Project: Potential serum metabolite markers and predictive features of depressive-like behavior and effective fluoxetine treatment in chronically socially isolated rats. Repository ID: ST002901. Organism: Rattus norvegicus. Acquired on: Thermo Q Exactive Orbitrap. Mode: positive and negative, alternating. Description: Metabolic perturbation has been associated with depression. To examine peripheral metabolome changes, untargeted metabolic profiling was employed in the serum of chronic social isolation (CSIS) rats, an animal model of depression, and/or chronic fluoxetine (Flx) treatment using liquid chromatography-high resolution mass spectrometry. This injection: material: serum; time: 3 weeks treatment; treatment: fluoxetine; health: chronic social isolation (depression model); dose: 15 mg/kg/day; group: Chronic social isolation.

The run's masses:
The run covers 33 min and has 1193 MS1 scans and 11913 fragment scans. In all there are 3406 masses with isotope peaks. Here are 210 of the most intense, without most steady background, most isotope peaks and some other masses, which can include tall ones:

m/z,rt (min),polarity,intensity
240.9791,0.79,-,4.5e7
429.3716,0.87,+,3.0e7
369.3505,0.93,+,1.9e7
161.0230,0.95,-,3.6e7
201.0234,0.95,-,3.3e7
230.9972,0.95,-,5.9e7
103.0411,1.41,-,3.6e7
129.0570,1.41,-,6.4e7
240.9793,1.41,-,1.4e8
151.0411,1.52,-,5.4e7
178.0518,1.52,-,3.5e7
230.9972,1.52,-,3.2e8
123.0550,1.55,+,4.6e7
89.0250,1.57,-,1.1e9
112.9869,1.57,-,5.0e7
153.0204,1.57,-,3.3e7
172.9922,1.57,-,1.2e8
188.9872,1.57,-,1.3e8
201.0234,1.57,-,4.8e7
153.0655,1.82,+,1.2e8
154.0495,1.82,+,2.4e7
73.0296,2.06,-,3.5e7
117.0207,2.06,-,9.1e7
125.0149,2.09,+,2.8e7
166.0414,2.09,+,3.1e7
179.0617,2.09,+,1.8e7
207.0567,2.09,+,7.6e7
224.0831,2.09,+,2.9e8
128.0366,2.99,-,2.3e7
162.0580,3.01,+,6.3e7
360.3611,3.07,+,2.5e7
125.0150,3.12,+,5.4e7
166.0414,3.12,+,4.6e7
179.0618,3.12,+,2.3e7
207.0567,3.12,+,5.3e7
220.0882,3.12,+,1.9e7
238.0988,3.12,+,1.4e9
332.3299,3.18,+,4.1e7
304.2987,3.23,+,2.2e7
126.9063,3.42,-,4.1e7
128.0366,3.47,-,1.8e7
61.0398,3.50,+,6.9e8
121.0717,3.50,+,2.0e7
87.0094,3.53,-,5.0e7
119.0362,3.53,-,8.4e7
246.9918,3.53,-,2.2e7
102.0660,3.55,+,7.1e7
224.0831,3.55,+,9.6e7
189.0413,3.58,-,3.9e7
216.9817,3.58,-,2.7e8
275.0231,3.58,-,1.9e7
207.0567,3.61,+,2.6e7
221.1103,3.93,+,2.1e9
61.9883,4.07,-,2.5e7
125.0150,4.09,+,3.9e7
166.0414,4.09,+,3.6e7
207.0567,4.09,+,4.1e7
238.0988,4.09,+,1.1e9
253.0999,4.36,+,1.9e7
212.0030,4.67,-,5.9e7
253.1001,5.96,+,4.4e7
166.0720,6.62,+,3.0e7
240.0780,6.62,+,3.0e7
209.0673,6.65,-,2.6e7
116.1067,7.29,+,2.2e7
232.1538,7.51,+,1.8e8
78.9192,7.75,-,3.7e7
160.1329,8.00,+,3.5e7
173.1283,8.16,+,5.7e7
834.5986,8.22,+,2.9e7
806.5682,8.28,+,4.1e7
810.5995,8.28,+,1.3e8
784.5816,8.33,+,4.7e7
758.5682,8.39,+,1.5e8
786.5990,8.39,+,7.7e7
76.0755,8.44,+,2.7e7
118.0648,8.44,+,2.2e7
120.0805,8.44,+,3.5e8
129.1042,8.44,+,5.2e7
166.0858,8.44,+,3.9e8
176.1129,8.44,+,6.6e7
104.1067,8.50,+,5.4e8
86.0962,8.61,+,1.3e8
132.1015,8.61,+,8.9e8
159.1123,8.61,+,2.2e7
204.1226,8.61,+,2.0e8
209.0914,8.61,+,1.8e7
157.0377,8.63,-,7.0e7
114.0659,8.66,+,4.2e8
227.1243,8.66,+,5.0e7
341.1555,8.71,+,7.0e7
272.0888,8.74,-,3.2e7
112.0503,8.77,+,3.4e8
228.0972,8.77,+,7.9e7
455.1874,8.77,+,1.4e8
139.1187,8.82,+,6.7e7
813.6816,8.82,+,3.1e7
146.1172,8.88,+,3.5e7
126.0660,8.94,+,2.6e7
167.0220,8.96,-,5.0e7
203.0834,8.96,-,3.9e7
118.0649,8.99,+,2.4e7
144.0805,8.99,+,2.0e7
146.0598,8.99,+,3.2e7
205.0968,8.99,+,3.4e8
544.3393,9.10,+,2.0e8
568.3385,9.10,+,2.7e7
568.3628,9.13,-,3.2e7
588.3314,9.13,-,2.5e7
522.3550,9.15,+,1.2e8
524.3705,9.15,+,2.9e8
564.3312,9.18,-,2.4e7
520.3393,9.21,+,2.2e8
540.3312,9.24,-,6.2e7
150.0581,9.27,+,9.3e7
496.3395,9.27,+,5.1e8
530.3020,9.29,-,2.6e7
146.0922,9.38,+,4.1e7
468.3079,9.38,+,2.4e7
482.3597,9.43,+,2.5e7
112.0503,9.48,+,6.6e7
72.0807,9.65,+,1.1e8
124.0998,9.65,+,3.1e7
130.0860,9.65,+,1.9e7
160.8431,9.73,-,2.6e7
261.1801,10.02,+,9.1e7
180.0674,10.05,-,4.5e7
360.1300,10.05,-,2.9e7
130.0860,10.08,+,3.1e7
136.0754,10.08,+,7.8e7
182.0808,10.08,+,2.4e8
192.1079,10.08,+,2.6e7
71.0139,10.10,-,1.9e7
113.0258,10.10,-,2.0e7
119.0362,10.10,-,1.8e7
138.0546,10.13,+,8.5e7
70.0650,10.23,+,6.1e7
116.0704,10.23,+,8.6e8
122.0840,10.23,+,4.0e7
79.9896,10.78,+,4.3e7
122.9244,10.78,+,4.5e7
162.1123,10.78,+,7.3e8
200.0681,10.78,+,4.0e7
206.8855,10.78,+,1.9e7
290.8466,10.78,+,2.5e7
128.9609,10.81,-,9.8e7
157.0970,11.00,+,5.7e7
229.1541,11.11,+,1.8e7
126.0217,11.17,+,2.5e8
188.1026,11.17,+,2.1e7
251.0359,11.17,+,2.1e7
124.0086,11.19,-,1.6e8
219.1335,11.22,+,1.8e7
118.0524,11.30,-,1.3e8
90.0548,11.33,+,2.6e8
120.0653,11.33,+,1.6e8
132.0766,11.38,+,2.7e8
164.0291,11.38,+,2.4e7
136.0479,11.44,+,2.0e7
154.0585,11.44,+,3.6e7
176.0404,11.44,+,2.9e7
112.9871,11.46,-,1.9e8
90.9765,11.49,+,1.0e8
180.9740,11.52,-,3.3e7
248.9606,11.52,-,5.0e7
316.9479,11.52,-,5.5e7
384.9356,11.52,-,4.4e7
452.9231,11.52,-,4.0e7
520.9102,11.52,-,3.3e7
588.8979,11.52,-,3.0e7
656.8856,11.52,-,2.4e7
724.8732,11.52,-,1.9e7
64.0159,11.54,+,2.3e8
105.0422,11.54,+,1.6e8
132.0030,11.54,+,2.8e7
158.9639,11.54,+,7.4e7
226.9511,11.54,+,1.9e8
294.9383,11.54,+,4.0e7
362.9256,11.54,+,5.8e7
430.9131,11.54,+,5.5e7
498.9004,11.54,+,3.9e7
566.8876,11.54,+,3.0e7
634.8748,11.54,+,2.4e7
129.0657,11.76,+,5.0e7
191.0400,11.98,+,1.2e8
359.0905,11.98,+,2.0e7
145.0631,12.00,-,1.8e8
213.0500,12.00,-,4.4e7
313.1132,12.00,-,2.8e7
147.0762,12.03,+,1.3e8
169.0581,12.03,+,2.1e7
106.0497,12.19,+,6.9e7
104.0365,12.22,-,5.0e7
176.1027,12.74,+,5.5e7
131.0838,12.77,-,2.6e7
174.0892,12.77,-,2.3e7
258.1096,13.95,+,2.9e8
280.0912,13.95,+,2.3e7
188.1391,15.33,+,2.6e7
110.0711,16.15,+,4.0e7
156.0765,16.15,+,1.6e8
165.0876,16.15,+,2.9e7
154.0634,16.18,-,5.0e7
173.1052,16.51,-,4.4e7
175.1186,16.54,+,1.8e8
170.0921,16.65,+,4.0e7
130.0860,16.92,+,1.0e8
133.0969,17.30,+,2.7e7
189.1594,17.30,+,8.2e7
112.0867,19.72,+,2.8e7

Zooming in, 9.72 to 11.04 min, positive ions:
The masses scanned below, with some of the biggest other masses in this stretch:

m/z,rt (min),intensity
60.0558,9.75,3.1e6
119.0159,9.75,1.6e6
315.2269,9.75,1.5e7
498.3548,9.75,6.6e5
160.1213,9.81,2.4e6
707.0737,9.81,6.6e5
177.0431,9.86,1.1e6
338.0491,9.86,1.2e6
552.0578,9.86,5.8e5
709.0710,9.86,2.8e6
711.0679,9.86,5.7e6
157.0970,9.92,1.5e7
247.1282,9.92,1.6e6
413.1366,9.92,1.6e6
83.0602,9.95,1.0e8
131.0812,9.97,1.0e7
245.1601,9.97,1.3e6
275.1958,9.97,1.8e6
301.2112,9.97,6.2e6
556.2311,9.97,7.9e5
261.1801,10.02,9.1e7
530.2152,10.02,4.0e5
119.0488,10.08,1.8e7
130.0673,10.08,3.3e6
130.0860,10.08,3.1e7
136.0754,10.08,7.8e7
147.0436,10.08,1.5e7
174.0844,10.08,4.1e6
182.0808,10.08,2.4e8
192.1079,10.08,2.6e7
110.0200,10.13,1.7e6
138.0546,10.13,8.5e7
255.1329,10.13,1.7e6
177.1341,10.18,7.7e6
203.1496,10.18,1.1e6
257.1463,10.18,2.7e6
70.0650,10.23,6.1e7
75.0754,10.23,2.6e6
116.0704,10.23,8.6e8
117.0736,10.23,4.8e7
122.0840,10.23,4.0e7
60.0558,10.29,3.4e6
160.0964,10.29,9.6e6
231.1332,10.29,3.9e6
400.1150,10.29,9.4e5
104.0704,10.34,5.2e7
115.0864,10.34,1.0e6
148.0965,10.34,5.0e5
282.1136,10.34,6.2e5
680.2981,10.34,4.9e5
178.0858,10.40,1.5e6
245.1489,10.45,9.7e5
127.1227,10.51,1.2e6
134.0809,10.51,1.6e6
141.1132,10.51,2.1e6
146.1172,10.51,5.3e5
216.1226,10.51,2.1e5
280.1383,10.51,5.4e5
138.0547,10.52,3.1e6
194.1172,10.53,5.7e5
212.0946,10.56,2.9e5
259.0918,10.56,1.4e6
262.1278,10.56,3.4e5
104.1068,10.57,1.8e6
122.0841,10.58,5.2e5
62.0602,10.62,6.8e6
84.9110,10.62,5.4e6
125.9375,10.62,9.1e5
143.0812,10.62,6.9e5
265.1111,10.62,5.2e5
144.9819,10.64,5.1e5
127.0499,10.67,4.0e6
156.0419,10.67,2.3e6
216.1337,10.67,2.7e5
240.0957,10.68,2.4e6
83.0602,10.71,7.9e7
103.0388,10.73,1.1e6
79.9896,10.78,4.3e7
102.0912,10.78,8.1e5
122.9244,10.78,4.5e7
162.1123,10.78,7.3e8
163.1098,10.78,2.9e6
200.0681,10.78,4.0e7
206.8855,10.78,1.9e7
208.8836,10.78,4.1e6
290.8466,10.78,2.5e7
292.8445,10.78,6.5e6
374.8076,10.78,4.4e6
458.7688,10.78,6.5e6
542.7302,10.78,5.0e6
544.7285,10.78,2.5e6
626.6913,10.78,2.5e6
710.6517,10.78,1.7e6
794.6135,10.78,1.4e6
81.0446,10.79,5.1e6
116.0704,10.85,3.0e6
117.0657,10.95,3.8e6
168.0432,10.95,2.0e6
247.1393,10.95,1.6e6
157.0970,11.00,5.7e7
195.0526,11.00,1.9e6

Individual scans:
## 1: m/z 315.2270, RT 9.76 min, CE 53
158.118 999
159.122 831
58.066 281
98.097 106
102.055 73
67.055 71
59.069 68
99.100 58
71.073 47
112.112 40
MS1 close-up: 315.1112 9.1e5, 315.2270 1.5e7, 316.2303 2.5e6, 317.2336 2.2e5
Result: The ion at 158.118 would be the monomer if this is a proton-bound dimer. No formula scored well. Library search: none.

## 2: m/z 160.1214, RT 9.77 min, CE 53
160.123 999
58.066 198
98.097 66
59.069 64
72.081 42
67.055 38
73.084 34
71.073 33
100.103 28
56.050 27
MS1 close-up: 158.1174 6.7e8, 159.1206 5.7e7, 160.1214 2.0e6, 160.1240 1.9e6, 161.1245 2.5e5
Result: No formula scored well. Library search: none.

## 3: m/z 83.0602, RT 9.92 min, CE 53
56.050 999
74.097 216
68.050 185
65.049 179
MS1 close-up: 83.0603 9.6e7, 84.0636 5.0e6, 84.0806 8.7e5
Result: Mass differences fit HCN to 56.050. C4H7N2+; most likely C4H6N2 as [M+H]+. No structure assigned.
Structure candidates for C4H6N2 [M+H]+, most likely first: 0.33 Fomepizole, Cc1cn[nH]c1; 0.19 4-methylimidazole, Cc1cnc[nH]1; 0.08 1-methylazet-2-imine, CN1C=CC1=N; 0.08 1-Methylimidazole, Cn1ccnc1; 0.32 something else

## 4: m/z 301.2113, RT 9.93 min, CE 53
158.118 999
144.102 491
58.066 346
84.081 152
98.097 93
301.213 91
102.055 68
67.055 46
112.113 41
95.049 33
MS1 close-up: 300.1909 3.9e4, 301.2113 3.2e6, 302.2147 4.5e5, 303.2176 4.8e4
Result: Formula C15H28N2O4 ([M+H]+), rings plus double bonds: 3. No structure assigned.

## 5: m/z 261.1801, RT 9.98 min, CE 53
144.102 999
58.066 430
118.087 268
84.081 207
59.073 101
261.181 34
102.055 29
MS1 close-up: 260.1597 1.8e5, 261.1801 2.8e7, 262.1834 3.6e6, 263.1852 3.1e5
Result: Best ion formula, uncertain: C12H25N2O4+.

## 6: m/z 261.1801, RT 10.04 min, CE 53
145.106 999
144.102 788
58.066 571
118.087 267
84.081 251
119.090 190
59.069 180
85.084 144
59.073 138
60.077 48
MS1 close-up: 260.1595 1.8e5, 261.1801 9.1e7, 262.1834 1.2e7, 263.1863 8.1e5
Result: No formula scored well. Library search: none.

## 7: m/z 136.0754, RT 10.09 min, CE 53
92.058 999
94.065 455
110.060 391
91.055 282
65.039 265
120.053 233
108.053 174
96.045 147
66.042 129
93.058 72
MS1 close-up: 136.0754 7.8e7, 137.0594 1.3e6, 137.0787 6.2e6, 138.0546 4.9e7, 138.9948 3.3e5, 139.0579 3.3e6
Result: Mass differences fit C2H2O to 94.065, CH3NO to 91.055. The ion is C8H10NO+.

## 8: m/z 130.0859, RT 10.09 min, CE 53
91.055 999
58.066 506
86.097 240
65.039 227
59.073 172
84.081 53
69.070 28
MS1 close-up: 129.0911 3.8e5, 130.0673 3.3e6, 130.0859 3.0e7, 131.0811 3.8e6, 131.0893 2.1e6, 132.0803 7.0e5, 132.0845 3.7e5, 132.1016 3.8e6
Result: Mass differences fit CO2 to 86.097. The ion is C6H12NO2+.

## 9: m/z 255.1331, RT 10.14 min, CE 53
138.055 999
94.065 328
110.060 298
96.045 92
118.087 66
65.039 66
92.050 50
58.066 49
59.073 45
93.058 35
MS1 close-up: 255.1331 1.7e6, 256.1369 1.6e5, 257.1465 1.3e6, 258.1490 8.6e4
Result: Ranked ion formulas (unconfirmed): C12H19N2O4+, score 0.88. The first would be C12H18N2O4 as [M+H]+. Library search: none.

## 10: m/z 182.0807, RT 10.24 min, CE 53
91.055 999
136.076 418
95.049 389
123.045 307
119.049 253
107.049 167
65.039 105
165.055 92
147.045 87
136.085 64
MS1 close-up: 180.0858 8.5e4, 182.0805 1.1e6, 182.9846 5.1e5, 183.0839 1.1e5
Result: Mass differences fit CH2O2 to 136.076, C2H5NO2 to 107.049. Likely Tyrosine, NC(Cc1ccc(O)cc1)C(=O)O (C9H11NO3, [M+H]+). Class: Carboxylic acids and derivatives.
Structure candidates for C9H11NO3 [M+H]+, most likely first: 0.89 Tyrosine, NC(Cc1ccc(O)cc1)C(=O)O; 0.11 something else

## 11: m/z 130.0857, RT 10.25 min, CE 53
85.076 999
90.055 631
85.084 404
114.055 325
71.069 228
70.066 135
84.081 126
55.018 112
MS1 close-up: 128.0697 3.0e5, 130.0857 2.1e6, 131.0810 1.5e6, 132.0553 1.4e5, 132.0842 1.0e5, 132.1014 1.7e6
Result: Mass differences fit CH2O2 to 84.081, C2H4O2 to 70.066. Best ion formula, uncertain: C6H12NO2+. Much of the strong signal is not assigned to this ion.

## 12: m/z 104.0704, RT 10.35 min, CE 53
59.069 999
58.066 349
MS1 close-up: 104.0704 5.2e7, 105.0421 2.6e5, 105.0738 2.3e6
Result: Mass differences fit CH2O2 to 58.066. C4H10NO2+; most likely C4H9NO2 as [M+H]+. No structure assigned. Much of the strong signal is not assigned to this ion.

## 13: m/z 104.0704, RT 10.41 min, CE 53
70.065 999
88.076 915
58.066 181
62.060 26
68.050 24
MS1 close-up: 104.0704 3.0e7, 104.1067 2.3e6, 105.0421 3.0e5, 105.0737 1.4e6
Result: Mass differences fit CH2O2 to 58.066. C4H10NO2+; most likely C4H9NO2 as [M+H]+. No structure assigned.

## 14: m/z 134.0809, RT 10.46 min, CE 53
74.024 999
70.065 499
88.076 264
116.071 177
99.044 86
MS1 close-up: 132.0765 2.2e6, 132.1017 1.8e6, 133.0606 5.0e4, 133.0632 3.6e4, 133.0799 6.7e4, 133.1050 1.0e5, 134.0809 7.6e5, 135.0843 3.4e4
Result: C5H12NO3+; most likely C5H11NO3 as [M+H]+. No structure assigned.

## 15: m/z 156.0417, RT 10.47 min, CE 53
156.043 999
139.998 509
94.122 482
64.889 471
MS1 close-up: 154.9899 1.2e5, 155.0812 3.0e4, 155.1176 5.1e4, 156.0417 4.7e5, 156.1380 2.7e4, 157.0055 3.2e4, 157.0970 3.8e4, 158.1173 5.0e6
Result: The ion is C5H11KNO2+. A better scan would help confirm this.

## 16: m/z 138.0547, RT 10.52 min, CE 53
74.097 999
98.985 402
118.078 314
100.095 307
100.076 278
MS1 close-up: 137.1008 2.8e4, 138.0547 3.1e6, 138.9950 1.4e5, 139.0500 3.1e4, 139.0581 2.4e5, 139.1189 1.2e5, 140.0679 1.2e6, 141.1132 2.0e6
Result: The ion is C7H8NO2+. Much of the strong signal is not assigned to this ion.

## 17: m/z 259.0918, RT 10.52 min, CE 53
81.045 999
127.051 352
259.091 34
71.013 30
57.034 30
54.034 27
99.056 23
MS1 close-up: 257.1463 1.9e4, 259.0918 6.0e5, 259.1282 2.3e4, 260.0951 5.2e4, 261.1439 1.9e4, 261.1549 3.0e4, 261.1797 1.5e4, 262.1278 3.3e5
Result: Mass differences fit C5H8O4 to 127.051. Tentatively Imidazoleacetic acid riboside, O=C(O)Cc1cn(C2OC(CO)C(O)C2O)cn1 or a related isomer (C10H14N2O6, [M+H]+).
Structure candidates for C10H14N2O6 [M+H]+, most likely first: 0.41 Imidazoleacetic acid riboside, O=C(O)Cc1cn(C2OC(CO)C(O)C2O)cn1; 0.59 something else

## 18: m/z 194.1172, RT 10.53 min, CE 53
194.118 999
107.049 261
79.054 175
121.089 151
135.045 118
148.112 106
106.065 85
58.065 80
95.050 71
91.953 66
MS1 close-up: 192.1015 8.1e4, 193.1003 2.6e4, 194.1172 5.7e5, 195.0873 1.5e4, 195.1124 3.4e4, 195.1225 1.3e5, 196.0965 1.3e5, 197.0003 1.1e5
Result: The ion is C11H16NO2+.
Structure candidates for C11H15NO2 [M+H]+, most likely first: 0.15 2-phenyl-2-(trimethylazaniumyl)acetate, C[N+](C)(C)C(C(=O)[O-])c1ccccc1; 0.85 something else

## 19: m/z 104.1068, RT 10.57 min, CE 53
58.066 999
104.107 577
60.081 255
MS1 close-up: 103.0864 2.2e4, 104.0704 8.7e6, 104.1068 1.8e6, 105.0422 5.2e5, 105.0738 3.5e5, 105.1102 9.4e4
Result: Mass differences fit C2H6O to 58.066. Tentatively Choline, C[N+](C)(C)CCO or a related isomer (C5H14NO, [M]+). Class: Organonitrogen compounds. The spectrum may be mixed.
Structure candidates for C5H14NO [M]+, most likely first: 0.46 Choline, C[N+](C)(C)CCO; 0.54 something else

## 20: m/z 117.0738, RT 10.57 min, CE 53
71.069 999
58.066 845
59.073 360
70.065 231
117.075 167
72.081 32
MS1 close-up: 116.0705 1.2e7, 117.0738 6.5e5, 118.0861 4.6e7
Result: Mass differences fit CH2O2 to 71.069. The ion is C5H10NO2+. Class: Carboxylic acids and derivatives. What was isolated is the M+1 isotope of that ion.

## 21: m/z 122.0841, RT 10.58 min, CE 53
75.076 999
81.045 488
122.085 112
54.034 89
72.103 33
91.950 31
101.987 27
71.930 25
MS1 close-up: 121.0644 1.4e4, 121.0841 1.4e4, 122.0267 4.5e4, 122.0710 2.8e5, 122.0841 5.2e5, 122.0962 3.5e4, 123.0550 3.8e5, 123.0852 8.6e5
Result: No formula scored well. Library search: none.

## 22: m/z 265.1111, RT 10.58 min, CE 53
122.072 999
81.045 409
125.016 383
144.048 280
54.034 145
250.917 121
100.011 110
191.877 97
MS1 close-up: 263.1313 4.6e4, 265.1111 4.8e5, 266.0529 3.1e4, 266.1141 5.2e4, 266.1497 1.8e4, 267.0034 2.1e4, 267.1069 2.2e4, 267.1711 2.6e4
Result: The ion is C12H17N4OS+.

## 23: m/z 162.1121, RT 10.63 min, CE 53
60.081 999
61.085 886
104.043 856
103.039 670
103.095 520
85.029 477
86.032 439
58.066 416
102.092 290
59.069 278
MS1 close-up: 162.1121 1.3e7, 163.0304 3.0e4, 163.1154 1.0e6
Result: Mass differences fit C3H9N to 103.039, C2H4O2 to 102.092. The ion is C7H16NO3+. Much of the strong signal is not assigned to this ion.

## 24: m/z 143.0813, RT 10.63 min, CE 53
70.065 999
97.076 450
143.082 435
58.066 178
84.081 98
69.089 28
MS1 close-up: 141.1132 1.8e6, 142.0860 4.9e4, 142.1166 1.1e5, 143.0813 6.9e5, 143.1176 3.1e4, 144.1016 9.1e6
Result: C6H11N2O2+; most likely C6H10N2O2 as [M+H]+. No structure assigned. Class: Carboxylic acids and derivatives.
Structure candidates for C6H10N2O2 [M+H]+, most likely first: 0.14 N=CN1CCCC1C(=O)O (in silico); 0.04 4,5,6,7-tetrahydro-1H-1,3-diazepine-7-carboxylic acid, O=C(O)C1CCCN=CN1; 0.03 1-methyl-5,6-dihydro-4H-pyrimidine-4-carboxylic acid, CN1C=NC(C(=O)O)CC1; 0.79 something else

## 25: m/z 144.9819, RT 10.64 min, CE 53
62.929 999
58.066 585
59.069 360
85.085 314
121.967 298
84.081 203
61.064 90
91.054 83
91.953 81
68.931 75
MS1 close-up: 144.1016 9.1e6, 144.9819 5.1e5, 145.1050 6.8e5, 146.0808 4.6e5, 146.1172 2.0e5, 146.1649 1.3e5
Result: No formula scored well. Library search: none. The spectrum may be mixed.

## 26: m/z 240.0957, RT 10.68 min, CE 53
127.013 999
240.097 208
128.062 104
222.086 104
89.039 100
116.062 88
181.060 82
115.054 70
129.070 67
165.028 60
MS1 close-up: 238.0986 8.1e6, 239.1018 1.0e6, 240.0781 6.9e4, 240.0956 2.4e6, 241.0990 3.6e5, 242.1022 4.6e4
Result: Mass differences fit H2O to 222.086. The ion is C13H17ClNO+. What was isolated is the M+2 isotope of that ion.

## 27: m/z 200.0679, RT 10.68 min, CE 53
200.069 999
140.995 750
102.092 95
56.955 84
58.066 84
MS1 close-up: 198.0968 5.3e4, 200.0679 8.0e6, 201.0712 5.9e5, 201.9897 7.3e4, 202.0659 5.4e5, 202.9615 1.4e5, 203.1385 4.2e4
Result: Mass differences fit C3H9N to 140.995. C7H15KNO3+; most likely C7H15NO3 as [M+K]+. No structure assigned. Class: Organonitrogen compounds. Another ion of the same compound would help confirm this.

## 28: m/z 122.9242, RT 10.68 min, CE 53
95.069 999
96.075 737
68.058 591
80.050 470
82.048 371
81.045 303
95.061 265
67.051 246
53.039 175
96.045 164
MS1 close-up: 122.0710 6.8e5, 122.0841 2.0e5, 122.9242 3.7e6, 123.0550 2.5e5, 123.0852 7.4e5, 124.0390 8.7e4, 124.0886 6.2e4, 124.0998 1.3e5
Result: No formula scored well. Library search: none.

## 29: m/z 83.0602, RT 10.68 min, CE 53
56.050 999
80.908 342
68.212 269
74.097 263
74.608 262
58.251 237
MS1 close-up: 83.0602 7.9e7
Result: Mass differences fit HCN to 56.050. C4H7N2+; most likely C4H6N2 as [M+H]+. No structure assigned. Much of the strong signal is not assigned to this ion.

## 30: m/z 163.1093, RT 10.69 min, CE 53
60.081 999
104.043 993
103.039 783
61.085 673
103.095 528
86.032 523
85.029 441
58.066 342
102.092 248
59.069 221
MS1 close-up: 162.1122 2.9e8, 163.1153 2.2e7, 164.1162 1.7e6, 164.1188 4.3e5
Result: No formula scored well. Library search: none. The spectrum may be mixed.

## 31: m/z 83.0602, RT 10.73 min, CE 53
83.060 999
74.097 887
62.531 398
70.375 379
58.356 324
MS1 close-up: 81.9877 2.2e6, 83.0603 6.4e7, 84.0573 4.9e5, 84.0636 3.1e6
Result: The ion is C4H7N2+. A better scan would help confirm this. Much of the strong signal is not assigned to this ion.

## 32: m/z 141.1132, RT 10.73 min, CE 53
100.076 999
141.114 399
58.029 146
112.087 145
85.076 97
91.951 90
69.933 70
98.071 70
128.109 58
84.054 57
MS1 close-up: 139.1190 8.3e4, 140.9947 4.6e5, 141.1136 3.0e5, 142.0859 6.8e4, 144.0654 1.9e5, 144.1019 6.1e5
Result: The ion is C6H13N4+. Much of the strong signal is not assigned to this ion. The spectrum may be mixed.

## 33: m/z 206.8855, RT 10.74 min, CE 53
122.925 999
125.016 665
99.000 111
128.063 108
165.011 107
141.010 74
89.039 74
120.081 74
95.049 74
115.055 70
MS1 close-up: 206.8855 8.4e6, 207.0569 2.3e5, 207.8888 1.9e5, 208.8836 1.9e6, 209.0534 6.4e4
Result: No formula scored well. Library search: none.

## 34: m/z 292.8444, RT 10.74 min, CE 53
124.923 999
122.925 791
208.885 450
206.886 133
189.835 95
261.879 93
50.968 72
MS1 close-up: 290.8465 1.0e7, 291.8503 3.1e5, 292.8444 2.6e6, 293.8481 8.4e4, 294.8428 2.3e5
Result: Reads as inorganic or metal-containing ion.

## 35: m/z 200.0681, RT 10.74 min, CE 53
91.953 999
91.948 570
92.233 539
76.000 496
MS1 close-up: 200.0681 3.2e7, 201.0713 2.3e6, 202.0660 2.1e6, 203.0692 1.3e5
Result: The ion is C7H15KNO3+. Another ion of the same compound would help confirm this. Much of the strong signal is not assigned to this ion.

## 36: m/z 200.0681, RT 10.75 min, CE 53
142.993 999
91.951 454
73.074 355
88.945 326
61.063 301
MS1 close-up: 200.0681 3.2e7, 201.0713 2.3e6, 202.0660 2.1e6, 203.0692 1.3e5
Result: The ion is C7H15KNO3+. Another ion of the same compound would help confirm this. Much of the strong signal is not assigned to this ion.

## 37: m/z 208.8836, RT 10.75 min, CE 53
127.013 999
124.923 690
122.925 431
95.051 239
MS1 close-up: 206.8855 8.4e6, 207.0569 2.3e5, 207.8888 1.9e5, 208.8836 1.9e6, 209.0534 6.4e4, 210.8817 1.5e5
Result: Reads as inorganic or metal-containing ion.

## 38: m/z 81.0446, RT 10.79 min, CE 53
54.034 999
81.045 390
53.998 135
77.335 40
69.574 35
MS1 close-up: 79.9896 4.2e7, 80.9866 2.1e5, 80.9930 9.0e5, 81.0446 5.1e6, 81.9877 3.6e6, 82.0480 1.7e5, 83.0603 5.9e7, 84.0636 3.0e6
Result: Mass differences fit HCN to 54.034. C4H5N2+; most likely C4H4N2 as [M+H]+. No structure assigned.
Structure candidates for C4H4N2 [M+H]+, most likely first: 0.29 Pyrimidine, c1cncnc1; 0.07 Pyridazine, c1ccnnc1; 0.07 Pyrazine, c1cnccn1; 0.57 something else

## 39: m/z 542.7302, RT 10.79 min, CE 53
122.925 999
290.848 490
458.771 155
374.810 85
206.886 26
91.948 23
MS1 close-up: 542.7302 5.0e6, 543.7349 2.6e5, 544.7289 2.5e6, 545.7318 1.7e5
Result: Reads as inorganic or metal-containing ion.

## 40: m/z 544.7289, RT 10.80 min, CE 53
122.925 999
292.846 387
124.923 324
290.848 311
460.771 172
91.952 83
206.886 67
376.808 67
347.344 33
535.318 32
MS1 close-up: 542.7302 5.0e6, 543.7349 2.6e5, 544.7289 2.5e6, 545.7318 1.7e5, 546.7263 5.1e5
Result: Reads as inorganic or metal-containing ion.

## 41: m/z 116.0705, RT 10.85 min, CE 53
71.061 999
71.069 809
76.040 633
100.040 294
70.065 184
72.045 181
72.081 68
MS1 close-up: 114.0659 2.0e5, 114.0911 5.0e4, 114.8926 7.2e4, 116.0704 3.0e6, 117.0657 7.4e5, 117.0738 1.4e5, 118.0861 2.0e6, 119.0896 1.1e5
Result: Mass differences fit CH2O2 to 70.065. C5H10NO2+; most likely C5H9NO2 as [M+H]+. No structure assigned. Much of the strong signal is not assigned to this ion.

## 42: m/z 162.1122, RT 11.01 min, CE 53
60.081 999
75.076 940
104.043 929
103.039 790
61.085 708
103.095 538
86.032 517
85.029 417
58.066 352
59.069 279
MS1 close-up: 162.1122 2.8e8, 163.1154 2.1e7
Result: This mass peaks at the same time as that of scan 27, and the two masses fit one molecule, C7H15NO3, as [M+K]+ there and [M+H]+ here. So this ion is probably C7H16NO3+.

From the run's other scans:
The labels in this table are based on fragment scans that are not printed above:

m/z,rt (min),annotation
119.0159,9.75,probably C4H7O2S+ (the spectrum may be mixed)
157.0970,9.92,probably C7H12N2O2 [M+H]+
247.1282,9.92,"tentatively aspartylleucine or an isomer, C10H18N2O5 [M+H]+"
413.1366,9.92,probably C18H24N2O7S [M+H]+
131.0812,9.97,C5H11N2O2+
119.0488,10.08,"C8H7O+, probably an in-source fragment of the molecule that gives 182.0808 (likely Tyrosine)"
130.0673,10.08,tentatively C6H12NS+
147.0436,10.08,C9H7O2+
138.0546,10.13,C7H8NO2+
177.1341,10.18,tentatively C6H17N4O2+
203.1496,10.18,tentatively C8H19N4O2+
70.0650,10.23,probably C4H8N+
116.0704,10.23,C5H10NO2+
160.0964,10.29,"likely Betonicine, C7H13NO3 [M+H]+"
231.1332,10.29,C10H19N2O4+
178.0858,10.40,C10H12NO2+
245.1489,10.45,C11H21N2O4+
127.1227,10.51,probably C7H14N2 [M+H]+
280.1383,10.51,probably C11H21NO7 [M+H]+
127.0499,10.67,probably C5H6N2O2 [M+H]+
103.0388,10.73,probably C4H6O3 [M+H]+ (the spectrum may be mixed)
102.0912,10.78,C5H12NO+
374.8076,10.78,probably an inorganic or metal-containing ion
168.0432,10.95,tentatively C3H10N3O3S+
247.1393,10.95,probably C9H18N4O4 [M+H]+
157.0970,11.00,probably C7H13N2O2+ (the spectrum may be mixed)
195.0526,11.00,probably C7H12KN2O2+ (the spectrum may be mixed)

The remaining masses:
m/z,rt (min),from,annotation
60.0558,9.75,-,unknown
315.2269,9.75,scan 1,unknown
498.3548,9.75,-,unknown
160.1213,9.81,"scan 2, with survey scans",probably an isotope peak of 158.1173
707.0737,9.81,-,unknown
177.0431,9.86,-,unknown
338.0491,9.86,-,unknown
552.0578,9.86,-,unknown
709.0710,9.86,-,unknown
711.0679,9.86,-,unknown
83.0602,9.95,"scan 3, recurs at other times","probably C4H6N2 [M+H]+ (perhaps background, or a peak's tail)"
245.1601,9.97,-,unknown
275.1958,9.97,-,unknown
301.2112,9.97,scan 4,probably C15H28N2O4 [M+H]+
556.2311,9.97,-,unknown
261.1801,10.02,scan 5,tentatively C12H25N2O4+
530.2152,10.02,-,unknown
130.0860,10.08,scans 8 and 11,C6H12NO2+
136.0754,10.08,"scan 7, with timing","C8H10NO+, probably an in-source fragment of the molecule that gives 182.0808 (likely Tyrosine)"
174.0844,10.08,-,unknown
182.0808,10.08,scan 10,"likely Tyrosine, C9H11NO3 [M+H]+"
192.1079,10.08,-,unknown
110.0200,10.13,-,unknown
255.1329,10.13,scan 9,unknown
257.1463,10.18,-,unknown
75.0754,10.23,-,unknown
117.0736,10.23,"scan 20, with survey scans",probably an isotope peak of 116.0704
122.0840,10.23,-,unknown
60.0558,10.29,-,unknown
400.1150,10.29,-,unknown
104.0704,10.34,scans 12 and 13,probably C4H9NO2 [M+H]+ (the spectrum may be mixed)
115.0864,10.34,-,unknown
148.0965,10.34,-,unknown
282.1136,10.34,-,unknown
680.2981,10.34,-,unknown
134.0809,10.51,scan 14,probably C5H11NO3 [M+H]+
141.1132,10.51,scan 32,probably C6H13N4+ (the spectrum may be mixed)
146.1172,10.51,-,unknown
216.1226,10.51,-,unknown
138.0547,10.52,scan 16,probably C7H8NO2+ (the spectrum may be mixed)
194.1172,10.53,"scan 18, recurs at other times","C11H16NO2+ (perhaps background, or a peak's tail)"
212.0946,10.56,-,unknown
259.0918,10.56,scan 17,"tentatively Imidazoleacetic acid riboside or an isomer, C10H14N2O6 [M+H]+"
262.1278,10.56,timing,probably [M+H-H2O]+ of the molecule that gives 280.1383 (C11H21NO7)
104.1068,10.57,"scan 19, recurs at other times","tentatively Choline or an isomer, C5H14NO [M]+ (the spectrum may be mixed) (perhaps background, or a peak's tail)"
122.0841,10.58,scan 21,unknown
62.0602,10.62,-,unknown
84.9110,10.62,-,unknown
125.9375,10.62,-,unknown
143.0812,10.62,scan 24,probably C6H10N2O2 [M+H]+
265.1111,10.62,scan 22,C12H17N4OS+
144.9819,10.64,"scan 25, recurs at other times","unknown (perhaps background, or a peak's tail)"
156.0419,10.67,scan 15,probably C5H11KNO2+
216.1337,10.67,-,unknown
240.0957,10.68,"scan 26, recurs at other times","perhaps an isotope peak of C13H17ClNO+ (perhaps background, or a peak's tail)"
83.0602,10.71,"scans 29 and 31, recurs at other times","probably C4H6N2 [M+H]+ (the spectrum may be mixed) (perhaps background, or a peak's tail)"
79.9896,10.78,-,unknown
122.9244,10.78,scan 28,unknown
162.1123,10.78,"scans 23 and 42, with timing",probably [M+H]+ of the molecule that gives 200.0681 (C7H15NO3)
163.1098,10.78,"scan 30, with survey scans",probably an isotope peak of 162.1123
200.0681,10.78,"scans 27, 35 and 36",probably C7H15NO3 [M+K]+
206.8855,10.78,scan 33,unknown
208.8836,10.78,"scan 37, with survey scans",probably an isotope peak of 206.8855
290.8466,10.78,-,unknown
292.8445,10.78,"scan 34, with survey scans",probably an isotope peak of 290.8466
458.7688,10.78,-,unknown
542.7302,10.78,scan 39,probably an inorganic or metal-containing ion
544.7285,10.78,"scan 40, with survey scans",probably an isotope peak of 542.7302
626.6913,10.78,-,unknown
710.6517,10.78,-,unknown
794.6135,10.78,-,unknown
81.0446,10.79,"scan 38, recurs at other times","probably C4H4N2 [M+H]+ (perhaps background, or a peak's tail)"
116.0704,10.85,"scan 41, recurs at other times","probably C5H9NO2 [M+H]+ (the spectrum may be mixed) (perhaps background, or a peak's tail)"
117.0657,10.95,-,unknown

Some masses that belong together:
- At 10.08 min, 3 masses probably come from one molecule, likely Tyrosine (C9H11NO3): 182.0808 [M+H]+, 119.0488 fragment and 136.0754 fragment.
- At 10.51 min, 2 masses probably come from one molecule, C11H21NO7: 280.1383 [M+H]+ and 262.1278 [M+H-H2O]+.
- At 10.78 min, 2 masses probably come from one molecule, C7H15NO3: 200.0681 [M+K]+ and 162.1123 [M+H]+.